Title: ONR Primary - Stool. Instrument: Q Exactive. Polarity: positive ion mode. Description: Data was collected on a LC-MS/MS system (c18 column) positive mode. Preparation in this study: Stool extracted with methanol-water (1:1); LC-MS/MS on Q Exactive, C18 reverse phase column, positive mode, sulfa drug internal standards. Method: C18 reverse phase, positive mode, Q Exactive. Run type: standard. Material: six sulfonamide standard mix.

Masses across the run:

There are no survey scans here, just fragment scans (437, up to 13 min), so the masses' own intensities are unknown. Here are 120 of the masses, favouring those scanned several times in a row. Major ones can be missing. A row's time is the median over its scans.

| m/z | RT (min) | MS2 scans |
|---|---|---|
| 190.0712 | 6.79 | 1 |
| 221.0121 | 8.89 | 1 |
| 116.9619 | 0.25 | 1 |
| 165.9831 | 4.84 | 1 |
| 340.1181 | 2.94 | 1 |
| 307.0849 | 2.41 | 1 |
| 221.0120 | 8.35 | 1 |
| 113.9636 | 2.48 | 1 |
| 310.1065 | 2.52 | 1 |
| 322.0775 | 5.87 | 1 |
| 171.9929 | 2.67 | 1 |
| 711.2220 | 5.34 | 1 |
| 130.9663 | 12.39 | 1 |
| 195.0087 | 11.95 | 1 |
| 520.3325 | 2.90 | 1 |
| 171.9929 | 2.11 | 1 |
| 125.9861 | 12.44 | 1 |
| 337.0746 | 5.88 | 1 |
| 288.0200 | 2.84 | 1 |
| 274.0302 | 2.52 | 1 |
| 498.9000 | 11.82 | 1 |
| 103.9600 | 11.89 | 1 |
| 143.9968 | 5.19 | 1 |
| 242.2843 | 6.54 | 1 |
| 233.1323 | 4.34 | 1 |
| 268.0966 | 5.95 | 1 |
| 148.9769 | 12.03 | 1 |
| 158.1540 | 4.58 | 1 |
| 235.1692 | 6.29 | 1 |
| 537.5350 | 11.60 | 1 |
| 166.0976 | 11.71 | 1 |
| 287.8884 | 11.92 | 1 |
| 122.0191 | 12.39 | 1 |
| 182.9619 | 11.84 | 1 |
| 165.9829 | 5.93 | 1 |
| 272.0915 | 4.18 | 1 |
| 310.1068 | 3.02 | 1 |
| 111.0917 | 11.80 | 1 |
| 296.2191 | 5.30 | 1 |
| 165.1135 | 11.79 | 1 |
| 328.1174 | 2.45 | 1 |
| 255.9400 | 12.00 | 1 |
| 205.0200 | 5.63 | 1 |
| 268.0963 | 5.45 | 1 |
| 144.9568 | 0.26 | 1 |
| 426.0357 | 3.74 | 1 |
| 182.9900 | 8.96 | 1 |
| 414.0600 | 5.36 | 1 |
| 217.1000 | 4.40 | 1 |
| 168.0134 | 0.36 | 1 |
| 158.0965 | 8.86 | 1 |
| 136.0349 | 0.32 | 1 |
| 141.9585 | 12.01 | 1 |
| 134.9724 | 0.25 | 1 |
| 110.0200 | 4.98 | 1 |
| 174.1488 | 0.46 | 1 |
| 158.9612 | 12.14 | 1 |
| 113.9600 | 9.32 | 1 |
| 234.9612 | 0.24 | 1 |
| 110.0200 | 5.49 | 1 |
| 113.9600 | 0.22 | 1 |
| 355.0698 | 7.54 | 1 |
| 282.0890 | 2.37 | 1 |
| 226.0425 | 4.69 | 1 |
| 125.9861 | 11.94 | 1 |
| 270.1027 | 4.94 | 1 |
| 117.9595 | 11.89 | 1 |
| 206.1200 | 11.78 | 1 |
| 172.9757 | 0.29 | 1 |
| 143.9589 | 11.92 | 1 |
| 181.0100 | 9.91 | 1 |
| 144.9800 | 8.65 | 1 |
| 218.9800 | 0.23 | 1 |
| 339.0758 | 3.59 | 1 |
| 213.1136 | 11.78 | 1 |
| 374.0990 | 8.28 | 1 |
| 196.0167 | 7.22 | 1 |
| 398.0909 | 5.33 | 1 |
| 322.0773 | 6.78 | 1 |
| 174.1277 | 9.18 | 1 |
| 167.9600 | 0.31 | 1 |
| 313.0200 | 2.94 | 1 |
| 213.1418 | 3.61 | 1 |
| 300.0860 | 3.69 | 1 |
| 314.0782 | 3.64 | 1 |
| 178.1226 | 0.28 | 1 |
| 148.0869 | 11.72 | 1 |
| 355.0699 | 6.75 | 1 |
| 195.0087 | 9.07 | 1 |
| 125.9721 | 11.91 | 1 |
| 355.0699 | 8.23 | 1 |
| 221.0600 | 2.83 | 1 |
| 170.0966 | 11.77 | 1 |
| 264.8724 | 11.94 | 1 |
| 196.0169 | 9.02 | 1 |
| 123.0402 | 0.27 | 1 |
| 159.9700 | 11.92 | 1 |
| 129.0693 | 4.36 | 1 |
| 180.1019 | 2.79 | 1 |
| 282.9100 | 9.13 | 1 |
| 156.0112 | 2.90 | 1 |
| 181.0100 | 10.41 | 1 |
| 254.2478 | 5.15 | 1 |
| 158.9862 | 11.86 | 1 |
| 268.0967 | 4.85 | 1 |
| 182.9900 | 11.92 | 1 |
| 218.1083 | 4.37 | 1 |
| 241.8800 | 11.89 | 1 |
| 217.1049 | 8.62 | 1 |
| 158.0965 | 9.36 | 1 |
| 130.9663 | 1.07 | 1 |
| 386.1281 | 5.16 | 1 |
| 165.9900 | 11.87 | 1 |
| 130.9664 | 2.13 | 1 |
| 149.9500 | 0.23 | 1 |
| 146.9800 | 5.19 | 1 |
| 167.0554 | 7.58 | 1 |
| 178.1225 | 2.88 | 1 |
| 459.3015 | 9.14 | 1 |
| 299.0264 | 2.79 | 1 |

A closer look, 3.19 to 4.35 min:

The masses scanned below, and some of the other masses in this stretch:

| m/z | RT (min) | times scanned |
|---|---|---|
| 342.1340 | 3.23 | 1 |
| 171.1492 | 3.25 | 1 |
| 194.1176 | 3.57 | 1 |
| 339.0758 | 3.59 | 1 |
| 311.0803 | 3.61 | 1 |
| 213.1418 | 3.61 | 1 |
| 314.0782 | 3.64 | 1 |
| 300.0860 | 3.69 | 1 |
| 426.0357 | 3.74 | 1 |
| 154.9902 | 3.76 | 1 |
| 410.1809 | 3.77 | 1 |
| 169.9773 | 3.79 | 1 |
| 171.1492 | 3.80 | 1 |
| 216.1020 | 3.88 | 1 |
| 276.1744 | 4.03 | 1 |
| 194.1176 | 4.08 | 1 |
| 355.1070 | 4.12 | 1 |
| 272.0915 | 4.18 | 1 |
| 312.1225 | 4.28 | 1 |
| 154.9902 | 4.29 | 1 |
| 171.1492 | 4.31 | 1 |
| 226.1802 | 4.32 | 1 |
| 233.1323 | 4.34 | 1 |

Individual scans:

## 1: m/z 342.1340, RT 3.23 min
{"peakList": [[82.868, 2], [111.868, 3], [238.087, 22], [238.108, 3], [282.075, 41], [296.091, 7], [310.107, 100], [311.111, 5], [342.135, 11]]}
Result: Best ion formula, uncertain: C19H20NO5+. (p = 0.60).
Peak assignments:
  238.087 = C15H12NO2+
  282.075 = C16H12NO4+ loss of C3H8O
  296.091 = C17H14NO4+ loss of C2H6O
  310.107 = C18H16NO4+ loss of CH4O
  342.135 = C19H20NO5+ precursor

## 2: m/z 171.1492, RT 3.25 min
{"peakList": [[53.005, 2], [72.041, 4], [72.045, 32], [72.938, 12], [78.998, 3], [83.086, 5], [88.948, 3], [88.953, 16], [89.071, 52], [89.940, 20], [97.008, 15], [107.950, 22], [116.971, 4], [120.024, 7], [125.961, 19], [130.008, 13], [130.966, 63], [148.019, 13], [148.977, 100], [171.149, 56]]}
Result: Best ion formula, uncertain: C9H19N2O+. Much of the strong signal is not assigned to this ion.

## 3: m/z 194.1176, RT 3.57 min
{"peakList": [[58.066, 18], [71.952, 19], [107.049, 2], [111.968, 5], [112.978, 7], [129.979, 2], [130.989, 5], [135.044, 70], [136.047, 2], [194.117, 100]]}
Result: Ion C11H16NO2+, likely [M]+ of C11H16NO2; structure open. (p = 0.81).
Possible structures for C11H16NO2 [M]+ (probability):
  0.48 (4-carboxyphenyl)methyl-trimethylazanium, C[N+](C)(C)Cc1ccc(C(=O)O)cc1
  0.03 (3-carboxyphenyl)methyl-trimethylazanium, C[N+](C)(C)Cc1cccc(C(=O)O)c1
  0.49 none of these
Peak assignments:
  58.066 = C3H8N+
  135.044 = C8H7O2+ loss of C3H9N
  194.117 = C11H16NO2+ precursor

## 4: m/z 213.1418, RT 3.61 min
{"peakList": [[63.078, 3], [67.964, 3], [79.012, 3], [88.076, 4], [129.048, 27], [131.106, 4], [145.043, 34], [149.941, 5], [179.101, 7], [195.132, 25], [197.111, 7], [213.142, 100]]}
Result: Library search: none. No confident formula. Neutral losses: H2O to 195.132.

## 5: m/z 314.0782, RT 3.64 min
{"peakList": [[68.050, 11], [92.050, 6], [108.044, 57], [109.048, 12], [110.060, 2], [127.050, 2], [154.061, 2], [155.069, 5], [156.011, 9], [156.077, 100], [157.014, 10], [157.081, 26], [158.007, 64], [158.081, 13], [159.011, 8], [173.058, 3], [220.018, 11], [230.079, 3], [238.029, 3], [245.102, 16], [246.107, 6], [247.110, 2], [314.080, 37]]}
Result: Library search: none. No confident formula.

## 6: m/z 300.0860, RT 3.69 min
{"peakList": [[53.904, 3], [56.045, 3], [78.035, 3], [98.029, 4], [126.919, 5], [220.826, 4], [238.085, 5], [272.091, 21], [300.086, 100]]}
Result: Best ion formula, uncertain: C16H14NO5+. This scan alone may not settle the call. (p = 0.72).
Peak assignments:
  238.085 = C15H12NO2+ loss of CH2O3
  272.091 = C15H14NO4+ loss of CO
  300.086 = C16H14NO5+ precursor

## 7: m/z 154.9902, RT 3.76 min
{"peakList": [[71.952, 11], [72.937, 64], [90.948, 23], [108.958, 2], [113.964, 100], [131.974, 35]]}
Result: Likely inorganic or metal-containing ion. (p = 0.80)

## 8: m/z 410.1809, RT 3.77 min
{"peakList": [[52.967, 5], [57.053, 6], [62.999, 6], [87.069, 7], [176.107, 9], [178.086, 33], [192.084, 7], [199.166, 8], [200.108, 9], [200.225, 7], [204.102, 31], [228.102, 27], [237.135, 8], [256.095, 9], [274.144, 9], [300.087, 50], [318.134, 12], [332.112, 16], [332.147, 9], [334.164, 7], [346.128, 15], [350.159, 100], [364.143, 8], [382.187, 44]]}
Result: Ion C20H28NO8+, likely [M+H]+ of C20H27NO8; structure open. (p = 0.80).
Peak assignments:
  176.107 = C11H14NO+
  178.086 = C10H12NO2+
  200.108 = C13H14NO+
  204.102 = C12H14NO2+
  228.102 = C14H14NO2+
  237.135 = C10H21O6+
  274.144 = C16H20NO3+
  318.134 = C17H20NO5+ loss of C3H8O3
  332.112 = C17H18NO6+
  332.147 = C18H22NO5+ loss of C2H6O3
  334.164 = C18H24NO5+ loss of C2H4O3
  346.128 = C18H20NO6+
  350.159 = C18H24NO6+ loss of C2H4O2
  382.187 = C19H28NO7+ loss of CO

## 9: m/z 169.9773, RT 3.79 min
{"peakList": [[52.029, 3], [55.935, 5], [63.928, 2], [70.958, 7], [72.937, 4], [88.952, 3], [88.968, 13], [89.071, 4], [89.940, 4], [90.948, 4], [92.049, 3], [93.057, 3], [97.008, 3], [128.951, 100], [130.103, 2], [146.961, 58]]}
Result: Likely inorganic or metal-containing ion. (p = 0.80)

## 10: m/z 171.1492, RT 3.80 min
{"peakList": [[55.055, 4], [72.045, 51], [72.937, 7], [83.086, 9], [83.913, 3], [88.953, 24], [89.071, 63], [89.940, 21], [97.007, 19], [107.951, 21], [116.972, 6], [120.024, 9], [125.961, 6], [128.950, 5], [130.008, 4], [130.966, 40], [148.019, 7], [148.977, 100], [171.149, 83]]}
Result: Best ion formula, uncertain: C9H19N2O+. Much of the strong signal is not assigned to this ion.

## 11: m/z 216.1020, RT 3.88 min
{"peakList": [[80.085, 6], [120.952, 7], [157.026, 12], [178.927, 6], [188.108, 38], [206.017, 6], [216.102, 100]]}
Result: Ion C13H14NO2+, likely [M+H]+ of C13H13NO2; structure open. (p = 0.79).
Peak assignments:
  188.108 = C12H14NO+ loss of CO
  216.102 = C13H14NO2+ precursor

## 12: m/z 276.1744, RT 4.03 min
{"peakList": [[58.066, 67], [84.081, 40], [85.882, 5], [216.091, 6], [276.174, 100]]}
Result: [M+H]+ of C20H21N; best candidate, uncertain: cyclobenzaprine, CN(C)CCC=C1c2ccccc2C=Cc2ccccc21. (p = 0.54). Likely class: Dibenzocycloheptenes.
Possible structures (probability):
  0.54 cyclobenzaprine, CN(C)CCC=C1c2ccccc2C=Cc2ccccc21 as [M+H]+
  0.12 E-10-Hydroxyamitriptyline, CN(C)CCC=C1c2ccccc2CC(O)c2ccccc21 as [M+H-H2O]+
  0.34 none of these
Peak assignments:
  58.066 = C3H8N+
  84.081 = C5H10N+
  276.174 = C20H22N+ precursor

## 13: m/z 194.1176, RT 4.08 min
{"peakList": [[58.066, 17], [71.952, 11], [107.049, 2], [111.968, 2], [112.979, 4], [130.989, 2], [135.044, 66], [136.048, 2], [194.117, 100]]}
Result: Ion C11H16NO2+, likely [M]+ of C11H16NO2; structure open. (p = 0.81).
Possible structures for C11H16NO2 [M]+ (probability):
  0.48 (4-carboxyphenyl)methyl-trimethylazanium, C[N+](C)(C)Cc1ccc(C(=O)O)cc1
  0.03 (3-carboxyphenyl)methyl-trimethylazanium, C[N+](C)(C)Cc1cccc(C(=O)O)c1
  0.49 none of these
Peak assignments:
  58.066 = C3H8N+
  135.044 = C8H7O2+ loss of C3H9N
  194.117 = C11H16NO2+ precursor

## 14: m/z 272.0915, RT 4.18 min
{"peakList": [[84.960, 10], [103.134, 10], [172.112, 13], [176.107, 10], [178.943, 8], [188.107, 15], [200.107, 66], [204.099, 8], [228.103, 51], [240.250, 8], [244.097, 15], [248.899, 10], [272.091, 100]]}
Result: Best ion formula, uncertain: C15H14NO4+. (p = 0.77).
Peak assignments:
  172.112 = C12H14N+ loss of C3O4
  188.107 = C12H14NO+ loss of C3O3
  200.107 = C13H14NO+ loss of C2O3
  228.103 = C14H14NO2+ loss of CO2
  244.097 = C14H14NO3+ loss of CO
  272.091 = C15H14NO4+ precursor

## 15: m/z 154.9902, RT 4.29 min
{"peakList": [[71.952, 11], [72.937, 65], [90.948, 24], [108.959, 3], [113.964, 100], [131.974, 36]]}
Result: Likely inorganic or metal-containing ion. (p = 0.80)

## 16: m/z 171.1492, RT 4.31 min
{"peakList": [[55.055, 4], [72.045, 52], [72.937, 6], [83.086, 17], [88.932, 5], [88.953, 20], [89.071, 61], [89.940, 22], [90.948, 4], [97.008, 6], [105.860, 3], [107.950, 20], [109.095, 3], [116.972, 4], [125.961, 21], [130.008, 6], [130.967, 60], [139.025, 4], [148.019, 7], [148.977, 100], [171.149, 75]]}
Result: Best ion formula, uncertain: C9H19N2O+. Much of the strong signal is not assigned to this ion.

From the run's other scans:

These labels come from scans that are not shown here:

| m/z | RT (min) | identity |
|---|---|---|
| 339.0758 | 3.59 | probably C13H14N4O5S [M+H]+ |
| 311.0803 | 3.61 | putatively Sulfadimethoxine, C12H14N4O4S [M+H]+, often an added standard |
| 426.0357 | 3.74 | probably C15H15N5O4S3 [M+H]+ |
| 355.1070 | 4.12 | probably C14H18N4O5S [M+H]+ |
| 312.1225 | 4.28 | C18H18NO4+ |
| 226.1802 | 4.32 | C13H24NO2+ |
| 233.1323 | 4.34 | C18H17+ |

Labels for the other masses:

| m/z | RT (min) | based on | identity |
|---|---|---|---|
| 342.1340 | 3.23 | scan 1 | tentatively C19H20NO5+ |
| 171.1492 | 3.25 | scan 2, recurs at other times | tentatively C9H19N2O+ (the spectrum may be mixed) (perhaps background, or a peak's tail) |
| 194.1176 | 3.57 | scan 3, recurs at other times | probably C11H16NO2 [M]+ (perhaps background, or a peak's tail) |
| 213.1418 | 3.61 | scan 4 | unassigned |
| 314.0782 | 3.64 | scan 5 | unassigned |
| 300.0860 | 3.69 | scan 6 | tentatively C16H14NO5+ |
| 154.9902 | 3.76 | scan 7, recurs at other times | probably an inorganic or metal-containing ion (perhaps background, or a peak's tail) |
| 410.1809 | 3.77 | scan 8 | probably C20H27NO8 [M+H]+ |
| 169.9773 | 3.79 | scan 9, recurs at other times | probably an inorganic or metal-containing ion (perhaps background, or a peak's tail) |
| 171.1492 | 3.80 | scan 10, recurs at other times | tentatively C9H19N2O+ (the spectrum may be mixed) (perhaps background, or a peak's tail) |
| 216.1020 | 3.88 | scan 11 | probably C13H13NO2 [M+H]+ |
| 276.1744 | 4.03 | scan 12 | tentatively cyclobenzaprine, C20H21N [M+H]+ |
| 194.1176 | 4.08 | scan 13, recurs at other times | probably C11H16NO2 [M]+ (perhaps background, or a peak's tail) |
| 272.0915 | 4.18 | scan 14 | tentatively C15H14NO4+ |
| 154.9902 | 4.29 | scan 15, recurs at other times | probably an inorganic or metal-containing ion (perhaps background, or a peak's tail) |
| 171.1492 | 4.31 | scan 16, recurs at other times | tentatively C9H19N2O+ (the spectrum may be mixed) (perhaps background, or a peak's tail) |